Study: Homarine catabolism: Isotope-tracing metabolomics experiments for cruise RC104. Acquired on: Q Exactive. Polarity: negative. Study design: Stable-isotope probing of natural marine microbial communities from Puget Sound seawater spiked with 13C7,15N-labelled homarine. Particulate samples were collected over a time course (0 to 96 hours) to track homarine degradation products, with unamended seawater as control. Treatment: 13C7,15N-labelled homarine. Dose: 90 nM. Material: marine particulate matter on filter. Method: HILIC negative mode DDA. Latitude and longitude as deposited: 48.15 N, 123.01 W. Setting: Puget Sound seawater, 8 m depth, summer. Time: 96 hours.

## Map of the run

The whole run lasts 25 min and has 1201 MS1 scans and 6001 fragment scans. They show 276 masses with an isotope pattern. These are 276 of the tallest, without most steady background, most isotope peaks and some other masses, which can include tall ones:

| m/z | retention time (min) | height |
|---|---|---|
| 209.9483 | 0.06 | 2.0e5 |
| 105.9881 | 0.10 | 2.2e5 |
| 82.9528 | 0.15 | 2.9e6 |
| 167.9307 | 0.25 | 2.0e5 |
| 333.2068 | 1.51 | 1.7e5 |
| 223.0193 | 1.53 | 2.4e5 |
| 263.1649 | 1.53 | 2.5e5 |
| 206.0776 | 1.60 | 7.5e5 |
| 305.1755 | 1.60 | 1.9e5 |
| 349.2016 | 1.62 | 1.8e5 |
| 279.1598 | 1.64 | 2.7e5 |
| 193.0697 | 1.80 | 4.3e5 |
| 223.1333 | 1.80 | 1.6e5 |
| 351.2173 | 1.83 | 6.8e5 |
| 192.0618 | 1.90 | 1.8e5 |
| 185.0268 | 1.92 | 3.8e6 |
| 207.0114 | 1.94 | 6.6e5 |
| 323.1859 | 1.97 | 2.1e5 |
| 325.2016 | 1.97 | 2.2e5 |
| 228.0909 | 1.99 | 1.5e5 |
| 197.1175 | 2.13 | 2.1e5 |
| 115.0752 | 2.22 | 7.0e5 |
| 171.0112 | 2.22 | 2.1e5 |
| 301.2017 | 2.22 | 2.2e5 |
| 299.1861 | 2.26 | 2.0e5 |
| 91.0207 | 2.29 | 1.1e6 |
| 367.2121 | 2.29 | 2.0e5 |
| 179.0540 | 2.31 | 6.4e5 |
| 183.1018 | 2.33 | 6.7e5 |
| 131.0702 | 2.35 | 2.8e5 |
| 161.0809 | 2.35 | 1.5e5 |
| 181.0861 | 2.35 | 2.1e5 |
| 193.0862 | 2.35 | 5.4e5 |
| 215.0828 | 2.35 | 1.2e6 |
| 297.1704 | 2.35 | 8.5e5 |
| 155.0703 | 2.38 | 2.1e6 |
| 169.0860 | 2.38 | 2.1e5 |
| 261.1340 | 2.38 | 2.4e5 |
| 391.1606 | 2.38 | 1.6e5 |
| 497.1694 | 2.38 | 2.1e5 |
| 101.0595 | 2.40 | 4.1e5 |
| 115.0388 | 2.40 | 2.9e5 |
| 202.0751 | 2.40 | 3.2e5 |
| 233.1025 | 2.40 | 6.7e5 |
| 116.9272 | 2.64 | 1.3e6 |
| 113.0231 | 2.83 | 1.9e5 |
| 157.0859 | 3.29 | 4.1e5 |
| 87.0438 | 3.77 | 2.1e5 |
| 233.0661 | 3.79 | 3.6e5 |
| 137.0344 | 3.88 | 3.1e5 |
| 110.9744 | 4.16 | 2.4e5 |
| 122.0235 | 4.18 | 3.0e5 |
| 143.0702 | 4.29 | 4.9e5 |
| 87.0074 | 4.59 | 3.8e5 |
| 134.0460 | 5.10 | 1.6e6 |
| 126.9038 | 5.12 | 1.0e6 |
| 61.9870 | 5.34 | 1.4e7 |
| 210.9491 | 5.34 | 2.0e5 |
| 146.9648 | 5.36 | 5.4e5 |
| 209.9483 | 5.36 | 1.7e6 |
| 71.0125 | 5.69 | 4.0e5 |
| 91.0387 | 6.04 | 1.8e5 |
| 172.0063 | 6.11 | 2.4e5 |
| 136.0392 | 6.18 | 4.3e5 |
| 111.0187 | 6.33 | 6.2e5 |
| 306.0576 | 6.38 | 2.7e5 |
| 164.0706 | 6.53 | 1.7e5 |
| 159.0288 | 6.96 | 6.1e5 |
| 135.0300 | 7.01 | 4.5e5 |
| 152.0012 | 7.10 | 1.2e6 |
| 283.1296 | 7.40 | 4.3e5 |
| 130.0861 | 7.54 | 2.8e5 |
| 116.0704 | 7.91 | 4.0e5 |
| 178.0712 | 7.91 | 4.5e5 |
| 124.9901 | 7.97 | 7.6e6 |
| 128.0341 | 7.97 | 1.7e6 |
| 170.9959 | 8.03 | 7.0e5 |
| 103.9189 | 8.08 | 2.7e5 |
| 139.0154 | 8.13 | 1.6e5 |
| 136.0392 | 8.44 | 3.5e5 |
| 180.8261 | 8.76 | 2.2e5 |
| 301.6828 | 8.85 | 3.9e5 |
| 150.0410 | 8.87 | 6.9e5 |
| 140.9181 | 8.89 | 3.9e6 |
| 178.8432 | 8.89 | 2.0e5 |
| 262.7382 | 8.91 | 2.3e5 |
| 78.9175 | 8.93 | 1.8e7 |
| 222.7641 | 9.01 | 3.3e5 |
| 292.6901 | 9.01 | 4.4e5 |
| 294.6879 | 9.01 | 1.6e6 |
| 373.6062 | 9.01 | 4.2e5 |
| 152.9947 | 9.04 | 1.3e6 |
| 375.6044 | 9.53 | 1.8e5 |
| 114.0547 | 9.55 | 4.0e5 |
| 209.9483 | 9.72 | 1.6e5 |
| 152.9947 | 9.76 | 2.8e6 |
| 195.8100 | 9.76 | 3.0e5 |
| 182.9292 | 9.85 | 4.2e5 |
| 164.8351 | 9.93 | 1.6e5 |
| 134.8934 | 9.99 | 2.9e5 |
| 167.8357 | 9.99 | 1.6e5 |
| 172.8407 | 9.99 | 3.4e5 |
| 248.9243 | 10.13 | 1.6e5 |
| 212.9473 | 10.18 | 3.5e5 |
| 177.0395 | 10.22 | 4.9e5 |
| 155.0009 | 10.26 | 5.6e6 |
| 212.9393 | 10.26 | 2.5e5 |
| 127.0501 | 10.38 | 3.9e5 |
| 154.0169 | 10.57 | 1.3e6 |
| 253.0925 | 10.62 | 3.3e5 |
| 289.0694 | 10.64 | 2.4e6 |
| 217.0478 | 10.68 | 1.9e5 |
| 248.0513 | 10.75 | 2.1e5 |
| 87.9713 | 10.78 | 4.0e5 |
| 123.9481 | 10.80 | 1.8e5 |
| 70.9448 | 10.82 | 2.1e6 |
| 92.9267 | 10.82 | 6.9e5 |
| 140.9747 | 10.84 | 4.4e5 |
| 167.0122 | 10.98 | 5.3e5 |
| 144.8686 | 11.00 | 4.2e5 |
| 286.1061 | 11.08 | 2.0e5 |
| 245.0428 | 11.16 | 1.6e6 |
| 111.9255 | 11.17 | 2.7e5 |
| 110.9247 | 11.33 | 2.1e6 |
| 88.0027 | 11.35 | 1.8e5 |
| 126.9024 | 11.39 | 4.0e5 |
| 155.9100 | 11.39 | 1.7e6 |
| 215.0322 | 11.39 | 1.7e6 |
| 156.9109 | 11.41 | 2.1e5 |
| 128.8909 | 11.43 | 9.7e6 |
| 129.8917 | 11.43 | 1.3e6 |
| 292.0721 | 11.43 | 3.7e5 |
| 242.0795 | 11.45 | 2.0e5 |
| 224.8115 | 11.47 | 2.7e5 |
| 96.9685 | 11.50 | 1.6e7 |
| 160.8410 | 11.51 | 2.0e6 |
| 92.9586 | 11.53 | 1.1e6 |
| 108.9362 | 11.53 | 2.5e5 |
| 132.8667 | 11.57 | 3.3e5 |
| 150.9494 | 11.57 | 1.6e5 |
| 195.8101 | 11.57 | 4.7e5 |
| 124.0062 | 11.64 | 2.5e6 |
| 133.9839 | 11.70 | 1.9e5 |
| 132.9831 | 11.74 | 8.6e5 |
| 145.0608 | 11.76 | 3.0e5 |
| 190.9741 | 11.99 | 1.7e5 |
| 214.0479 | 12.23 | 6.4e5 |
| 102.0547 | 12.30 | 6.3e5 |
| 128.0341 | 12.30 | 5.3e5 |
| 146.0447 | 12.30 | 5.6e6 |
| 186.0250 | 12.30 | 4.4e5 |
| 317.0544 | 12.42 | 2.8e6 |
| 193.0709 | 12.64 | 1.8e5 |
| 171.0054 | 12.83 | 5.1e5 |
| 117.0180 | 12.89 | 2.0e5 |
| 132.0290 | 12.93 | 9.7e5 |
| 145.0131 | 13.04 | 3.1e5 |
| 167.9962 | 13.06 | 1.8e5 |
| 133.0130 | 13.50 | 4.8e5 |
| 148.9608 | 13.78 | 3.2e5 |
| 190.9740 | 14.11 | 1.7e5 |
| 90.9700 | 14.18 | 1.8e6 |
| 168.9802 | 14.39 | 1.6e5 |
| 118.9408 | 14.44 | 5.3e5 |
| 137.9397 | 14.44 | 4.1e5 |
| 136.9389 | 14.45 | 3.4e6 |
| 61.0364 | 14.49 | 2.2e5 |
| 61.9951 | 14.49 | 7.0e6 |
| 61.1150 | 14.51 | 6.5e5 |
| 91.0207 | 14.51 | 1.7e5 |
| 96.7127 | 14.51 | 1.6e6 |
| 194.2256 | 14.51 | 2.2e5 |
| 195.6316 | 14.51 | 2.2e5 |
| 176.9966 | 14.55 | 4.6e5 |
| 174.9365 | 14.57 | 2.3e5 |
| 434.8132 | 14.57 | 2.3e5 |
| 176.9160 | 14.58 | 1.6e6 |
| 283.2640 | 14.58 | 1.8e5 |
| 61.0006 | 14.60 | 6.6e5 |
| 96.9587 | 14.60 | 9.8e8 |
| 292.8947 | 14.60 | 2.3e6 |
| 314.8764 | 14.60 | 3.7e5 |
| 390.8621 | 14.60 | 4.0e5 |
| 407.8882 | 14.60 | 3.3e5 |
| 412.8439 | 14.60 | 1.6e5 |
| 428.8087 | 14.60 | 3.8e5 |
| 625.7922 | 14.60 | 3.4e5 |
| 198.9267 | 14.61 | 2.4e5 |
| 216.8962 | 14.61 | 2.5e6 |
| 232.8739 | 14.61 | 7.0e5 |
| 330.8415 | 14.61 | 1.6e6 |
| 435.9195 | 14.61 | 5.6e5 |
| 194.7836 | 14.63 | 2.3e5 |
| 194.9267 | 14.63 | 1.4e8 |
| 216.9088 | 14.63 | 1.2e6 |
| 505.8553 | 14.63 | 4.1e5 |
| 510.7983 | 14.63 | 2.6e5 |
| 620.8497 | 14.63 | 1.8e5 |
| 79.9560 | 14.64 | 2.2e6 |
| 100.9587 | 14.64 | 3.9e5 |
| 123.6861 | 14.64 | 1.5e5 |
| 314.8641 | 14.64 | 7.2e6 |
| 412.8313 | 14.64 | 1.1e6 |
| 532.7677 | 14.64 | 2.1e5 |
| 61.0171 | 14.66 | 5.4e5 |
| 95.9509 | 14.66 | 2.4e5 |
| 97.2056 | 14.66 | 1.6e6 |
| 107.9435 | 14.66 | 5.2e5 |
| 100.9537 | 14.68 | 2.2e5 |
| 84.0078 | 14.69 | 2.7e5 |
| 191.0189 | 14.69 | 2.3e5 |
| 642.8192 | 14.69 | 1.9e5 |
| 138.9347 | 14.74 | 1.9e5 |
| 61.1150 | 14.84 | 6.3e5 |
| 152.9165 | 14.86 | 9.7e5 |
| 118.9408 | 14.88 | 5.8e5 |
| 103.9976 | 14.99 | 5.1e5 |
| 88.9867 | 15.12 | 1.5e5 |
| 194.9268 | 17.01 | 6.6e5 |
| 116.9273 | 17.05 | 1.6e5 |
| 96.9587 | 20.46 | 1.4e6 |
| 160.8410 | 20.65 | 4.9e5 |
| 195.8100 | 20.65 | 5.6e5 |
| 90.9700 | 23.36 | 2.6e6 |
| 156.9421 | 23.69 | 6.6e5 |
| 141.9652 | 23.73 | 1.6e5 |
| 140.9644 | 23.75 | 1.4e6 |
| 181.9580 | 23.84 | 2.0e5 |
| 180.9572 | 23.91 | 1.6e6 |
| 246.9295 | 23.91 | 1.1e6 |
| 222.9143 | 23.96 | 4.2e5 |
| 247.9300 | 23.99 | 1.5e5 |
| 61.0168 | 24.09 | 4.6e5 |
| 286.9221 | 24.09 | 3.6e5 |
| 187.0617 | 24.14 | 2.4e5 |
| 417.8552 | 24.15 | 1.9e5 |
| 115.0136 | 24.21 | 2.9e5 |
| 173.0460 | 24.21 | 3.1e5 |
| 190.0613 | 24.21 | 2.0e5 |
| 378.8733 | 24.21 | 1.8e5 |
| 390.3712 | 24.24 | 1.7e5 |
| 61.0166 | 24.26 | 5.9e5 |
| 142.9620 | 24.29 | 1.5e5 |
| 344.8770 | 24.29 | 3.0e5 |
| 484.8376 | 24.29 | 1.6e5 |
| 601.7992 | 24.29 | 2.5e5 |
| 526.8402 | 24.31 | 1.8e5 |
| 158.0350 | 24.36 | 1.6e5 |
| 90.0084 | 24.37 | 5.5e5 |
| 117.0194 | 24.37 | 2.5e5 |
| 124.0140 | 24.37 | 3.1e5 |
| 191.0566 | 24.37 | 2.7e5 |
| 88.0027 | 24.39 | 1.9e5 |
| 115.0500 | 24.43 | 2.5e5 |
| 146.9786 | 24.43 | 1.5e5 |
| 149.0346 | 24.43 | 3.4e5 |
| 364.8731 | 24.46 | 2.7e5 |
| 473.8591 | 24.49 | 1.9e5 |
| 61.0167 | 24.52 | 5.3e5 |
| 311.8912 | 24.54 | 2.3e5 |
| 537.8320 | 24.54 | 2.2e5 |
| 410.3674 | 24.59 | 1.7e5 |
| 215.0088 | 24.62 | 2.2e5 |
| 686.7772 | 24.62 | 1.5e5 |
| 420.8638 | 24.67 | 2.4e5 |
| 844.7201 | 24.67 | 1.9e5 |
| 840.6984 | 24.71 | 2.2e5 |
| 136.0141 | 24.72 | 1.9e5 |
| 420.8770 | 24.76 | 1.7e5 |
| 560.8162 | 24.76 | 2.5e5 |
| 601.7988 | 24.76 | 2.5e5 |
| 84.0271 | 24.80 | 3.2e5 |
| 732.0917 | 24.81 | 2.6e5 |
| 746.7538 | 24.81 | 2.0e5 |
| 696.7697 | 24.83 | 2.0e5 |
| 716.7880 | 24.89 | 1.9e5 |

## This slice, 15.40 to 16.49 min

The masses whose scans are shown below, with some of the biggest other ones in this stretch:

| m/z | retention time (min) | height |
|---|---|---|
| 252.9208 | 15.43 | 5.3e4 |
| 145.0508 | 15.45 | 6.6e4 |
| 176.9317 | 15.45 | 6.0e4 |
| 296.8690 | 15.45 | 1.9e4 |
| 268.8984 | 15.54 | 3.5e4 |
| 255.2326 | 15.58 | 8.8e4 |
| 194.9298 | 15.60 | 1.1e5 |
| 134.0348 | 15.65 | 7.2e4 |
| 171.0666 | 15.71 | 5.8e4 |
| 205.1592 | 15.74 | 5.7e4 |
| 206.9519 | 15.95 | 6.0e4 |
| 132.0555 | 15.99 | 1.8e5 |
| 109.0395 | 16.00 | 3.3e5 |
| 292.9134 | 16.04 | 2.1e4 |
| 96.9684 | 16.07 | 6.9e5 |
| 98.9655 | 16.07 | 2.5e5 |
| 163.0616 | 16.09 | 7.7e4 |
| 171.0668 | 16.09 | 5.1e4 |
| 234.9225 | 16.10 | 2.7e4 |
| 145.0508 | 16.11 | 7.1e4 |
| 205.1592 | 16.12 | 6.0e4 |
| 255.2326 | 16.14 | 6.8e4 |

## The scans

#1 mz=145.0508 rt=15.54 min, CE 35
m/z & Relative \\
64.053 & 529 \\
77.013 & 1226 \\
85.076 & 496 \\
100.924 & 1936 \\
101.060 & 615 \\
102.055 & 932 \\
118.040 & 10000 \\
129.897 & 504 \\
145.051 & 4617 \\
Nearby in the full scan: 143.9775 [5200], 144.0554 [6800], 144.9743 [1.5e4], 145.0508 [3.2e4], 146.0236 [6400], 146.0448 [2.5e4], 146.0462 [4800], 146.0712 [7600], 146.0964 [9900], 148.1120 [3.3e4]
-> Ion formula C7H5N4-; adduct and structure open. This scan alone may not settle the call.

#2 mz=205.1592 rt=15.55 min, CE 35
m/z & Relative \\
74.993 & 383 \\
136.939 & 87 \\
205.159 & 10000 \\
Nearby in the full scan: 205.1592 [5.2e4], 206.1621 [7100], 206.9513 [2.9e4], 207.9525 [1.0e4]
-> Ion formula probably C14H21O-. This scan alone may not settle the call.

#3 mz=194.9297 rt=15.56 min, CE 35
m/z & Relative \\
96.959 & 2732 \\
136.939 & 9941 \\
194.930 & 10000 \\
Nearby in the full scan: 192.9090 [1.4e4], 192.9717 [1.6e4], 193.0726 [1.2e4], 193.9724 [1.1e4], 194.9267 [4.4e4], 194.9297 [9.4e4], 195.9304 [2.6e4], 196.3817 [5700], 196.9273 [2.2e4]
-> Reads as inorganic or metal-containing ion.

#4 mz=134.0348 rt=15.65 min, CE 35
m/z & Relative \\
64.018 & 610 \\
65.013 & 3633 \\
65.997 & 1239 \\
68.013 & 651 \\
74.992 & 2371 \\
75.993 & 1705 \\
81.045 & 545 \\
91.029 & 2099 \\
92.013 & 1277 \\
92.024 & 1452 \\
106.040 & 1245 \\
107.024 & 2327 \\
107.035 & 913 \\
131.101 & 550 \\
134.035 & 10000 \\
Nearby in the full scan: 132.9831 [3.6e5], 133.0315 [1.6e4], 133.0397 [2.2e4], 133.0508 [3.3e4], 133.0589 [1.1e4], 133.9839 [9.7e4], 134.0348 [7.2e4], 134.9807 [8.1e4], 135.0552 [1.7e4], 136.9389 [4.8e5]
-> Mass differences fit HCN to 107.024, CO to 106.040, C2H2O to 92.024, HNCO to 91.029. The spectrum may be mixed.

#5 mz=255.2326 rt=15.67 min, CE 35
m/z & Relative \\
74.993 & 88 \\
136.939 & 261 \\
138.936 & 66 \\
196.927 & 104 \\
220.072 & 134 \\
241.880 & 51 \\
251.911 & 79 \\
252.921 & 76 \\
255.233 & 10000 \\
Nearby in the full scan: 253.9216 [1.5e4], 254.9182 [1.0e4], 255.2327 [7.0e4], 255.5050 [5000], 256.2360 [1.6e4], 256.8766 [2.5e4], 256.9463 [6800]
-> C16H31O2-; most likely C16H32O2 as [M-H]-. No structure assigned.

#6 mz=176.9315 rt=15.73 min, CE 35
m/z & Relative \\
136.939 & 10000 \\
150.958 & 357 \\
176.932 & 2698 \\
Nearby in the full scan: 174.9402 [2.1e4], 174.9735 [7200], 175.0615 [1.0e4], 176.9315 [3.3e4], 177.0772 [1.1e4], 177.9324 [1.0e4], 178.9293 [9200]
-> Reads as inorganic or metal-containing ion.

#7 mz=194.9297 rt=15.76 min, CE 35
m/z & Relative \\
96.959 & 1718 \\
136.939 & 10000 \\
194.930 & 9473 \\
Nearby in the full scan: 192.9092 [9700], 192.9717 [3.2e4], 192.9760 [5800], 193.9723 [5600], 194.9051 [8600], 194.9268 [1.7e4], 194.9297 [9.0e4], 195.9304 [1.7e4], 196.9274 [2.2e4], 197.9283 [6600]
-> Reads as inorganic or metal-containing ion.

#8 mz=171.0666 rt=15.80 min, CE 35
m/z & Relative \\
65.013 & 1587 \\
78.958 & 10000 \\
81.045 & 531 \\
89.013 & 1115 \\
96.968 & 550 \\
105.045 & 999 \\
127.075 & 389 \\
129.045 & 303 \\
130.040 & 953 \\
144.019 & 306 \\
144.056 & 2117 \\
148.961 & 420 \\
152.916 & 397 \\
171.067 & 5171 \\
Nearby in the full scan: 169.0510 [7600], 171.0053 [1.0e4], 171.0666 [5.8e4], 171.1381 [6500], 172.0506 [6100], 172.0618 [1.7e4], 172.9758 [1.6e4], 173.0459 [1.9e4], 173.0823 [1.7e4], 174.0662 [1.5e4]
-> Ion formula probably C9H7N4-. The call may need more than this one scan.

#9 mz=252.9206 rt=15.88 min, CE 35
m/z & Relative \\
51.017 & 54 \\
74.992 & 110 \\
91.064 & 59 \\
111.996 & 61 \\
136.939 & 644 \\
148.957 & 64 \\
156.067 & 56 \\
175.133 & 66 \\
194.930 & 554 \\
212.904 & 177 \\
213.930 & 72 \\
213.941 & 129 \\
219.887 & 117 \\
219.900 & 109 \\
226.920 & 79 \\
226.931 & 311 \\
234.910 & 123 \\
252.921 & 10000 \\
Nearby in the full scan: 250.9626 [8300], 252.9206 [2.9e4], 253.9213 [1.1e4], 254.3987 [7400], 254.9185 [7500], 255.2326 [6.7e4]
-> Reads as inorganic or metal-containing ion.

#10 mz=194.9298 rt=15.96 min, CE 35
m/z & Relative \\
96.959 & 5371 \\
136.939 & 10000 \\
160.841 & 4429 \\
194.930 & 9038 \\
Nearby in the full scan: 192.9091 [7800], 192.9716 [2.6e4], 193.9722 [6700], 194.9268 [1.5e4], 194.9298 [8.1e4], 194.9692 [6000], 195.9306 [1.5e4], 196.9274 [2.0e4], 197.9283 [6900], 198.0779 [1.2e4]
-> Reads as inorganic or metal-containing ion.

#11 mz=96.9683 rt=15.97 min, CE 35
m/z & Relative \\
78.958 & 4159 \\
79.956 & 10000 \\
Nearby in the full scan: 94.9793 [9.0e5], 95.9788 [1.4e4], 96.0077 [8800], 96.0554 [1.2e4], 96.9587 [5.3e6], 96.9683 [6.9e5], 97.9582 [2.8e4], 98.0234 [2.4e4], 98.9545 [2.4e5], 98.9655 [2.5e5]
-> Reads as inorganic or metal-containing ion. This scan alone may not settle the call. The spectrum may be mixed.

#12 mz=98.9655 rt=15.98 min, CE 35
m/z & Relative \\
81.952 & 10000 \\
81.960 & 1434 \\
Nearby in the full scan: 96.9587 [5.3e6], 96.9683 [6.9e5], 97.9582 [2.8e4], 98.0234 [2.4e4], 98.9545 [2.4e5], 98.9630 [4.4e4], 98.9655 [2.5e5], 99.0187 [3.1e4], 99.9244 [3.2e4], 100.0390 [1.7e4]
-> Reads as inorganic or metal-containing ion. This scan alone may not settle the call. The spectrum may be mixed.

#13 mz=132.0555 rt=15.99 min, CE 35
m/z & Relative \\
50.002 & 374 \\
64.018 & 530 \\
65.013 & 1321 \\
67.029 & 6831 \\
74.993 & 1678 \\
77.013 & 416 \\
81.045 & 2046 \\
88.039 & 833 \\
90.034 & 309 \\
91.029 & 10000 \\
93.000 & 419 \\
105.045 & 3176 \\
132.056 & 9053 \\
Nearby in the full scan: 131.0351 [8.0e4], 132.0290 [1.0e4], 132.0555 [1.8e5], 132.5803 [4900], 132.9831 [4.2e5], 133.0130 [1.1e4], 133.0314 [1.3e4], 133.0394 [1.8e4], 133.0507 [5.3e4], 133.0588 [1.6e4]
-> Ion formula probably C7H6N3-. The call may need more than this one scan.

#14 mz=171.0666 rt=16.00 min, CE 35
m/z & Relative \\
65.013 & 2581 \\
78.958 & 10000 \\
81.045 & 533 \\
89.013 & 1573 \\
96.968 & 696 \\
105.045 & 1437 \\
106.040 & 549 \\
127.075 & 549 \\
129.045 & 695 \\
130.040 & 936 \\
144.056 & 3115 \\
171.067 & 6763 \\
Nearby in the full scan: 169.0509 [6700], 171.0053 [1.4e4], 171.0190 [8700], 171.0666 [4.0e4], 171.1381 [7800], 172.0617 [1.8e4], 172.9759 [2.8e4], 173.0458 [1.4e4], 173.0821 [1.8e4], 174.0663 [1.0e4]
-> Ion formula probably C9H7N4-. The call may need more than this one scan.

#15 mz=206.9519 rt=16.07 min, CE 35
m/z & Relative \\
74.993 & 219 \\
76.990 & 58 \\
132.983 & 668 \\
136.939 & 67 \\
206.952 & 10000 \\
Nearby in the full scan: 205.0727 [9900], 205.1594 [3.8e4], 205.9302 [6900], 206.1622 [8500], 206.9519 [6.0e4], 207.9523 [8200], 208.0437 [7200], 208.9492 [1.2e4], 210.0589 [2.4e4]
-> Reads as inorganic or metal-containing ion.

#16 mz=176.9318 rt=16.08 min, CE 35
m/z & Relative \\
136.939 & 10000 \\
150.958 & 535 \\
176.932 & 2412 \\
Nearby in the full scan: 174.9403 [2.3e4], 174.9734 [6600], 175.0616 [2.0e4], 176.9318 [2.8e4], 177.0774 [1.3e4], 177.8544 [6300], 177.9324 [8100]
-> Reads as inorganic or metal-containing ion.

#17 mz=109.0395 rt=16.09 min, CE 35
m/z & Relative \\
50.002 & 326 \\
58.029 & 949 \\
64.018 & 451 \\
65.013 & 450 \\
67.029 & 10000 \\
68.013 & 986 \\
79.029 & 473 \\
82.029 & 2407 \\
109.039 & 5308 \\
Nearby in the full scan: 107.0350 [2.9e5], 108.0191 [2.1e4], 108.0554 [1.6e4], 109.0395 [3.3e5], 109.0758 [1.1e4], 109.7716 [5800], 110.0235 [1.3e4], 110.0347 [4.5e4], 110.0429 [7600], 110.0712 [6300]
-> Mass differences fit HCN to 82.029, C2H2O to 67.029.

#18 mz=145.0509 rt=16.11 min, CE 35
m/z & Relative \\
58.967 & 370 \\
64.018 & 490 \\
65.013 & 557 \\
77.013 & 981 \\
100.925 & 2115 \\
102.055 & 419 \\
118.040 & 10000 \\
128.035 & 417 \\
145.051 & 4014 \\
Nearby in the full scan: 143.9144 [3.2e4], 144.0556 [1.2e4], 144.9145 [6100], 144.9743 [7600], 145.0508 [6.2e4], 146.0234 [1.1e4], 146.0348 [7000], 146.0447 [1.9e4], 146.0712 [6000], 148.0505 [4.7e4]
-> Ion formula C7H5N4-; adduct and structure open. This scan alone may not settle the call.

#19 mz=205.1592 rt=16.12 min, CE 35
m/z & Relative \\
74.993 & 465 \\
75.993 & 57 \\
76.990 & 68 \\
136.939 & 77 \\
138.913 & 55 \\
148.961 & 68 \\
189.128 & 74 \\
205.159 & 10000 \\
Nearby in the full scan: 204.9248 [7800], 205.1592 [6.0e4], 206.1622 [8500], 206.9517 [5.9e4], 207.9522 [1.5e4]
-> Ion formula probably C14H21O-.

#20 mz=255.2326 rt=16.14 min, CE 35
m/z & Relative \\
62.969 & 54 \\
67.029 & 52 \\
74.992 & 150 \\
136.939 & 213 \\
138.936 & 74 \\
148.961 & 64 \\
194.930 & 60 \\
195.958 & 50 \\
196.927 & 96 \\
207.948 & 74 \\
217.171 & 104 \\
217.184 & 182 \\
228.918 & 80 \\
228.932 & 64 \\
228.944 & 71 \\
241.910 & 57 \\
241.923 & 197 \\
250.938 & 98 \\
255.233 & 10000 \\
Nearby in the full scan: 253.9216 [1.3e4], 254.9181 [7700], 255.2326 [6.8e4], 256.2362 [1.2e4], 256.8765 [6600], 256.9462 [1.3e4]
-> Ion formula probably C16H31O2-.

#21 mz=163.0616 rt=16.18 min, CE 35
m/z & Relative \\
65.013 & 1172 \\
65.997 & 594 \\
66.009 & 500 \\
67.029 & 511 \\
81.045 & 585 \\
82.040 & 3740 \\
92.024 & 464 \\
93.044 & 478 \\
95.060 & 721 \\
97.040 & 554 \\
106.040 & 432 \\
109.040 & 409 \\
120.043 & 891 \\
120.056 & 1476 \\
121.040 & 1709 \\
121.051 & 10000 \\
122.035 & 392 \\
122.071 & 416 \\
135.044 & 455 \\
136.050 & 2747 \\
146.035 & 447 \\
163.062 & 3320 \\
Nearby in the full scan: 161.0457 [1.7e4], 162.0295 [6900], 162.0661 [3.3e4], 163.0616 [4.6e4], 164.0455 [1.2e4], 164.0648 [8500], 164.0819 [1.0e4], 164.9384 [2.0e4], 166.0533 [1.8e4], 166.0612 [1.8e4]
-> Ion formula probably C7H7N4O-. Another ion of the same compound would help confirm this.

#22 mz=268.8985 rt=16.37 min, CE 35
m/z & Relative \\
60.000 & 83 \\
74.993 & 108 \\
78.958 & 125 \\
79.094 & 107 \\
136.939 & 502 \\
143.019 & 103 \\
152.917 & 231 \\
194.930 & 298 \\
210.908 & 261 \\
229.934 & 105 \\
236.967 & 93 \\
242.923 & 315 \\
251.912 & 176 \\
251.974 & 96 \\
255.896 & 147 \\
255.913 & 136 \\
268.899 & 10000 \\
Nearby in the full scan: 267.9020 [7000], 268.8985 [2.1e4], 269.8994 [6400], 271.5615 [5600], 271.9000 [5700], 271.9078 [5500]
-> Reads as inorganic or metal-containing ion. This scan alone may not settle the call.

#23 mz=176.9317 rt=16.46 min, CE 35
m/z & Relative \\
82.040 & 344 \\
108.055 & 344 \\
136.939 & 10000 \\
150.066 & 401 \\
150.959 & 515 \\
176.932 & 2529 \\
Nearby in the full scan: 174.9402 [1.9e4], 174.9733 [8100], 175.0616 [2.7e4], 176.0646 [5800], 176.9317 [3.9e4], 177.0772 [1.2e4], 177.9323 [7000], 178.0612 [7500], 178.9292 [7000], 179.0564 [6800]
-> Reads as inorganic or metal-containing ion.

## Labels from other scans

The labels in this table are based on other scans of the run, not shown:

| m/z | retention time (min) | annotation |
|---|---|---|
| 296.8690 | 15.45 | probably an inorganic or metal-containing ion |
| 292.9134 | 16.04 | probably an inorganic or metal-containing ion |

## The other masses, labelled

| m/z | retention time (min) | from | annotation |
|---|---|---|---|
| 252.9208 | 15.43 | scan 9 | probably an inorganic or metal-containing ion |
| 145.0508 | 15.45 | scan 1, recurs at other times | probably C7H5N4- (perhaps background, or a peak's tail) |
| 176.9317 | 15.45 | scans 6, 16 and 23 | probably an inorganic or metal-containing ion |
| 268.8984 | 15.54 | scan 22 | probably an inorganic or metal-containing ion |
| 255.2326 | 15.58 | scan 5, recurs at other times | probably C16H32O2 [M-H]- (perhaps background, or a peak's tail) |
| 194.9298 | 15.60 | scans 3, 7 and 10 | probably an inorganic or metal-containing ion |
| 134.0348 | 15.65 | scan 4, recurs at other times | unassigned (perhaps background, or a peak's tail) |
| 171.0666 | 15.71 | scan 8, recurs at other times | tentatively C9H7N4- (perhaps background, or a peak's tail) |
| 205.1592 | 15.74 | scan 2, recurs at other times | tentatively C14H21O- (perhaps background, or a peak's tail) |
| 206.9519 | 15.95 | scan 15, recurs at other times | probably an inorganic or metal-containing ion (perhaps background, or a peak's tail) |
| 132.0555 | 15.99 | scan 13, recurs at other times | tentatively C7H6N3- (perhaps background, or a peak's tail) |
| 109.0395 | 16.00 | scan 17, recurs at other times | unassigned (perhaps background, or a peak's tail) |
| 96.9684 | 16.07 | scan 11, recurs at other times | probably an inorganic or metal-containing ion (perhaps background, or a peak's tail) |
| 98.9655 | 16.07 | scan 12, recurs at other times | probably an inorganic or metal-containing ion (perhaps background, or a peak's tail) |
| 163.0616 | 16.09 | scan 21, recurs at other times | tentatively C7H7N4O- (perhaps background, or a peak's tail) |
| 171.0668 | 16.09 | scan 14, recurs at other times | tentatively C9H7N4- (perhaps background, or a peak's tail) |
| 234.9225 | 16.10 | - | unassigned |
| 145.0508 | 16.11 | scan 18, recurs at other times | probably C7H5N4- (perhaps background, or a peak's tail) |
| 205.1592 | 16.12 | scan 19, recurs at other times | tentatively C14H21O- (perhaps background, or a peak's tail) |
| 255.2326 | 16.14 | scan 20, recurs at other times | tentatively C16H31O2- (perhaps background, or a peak's tail) |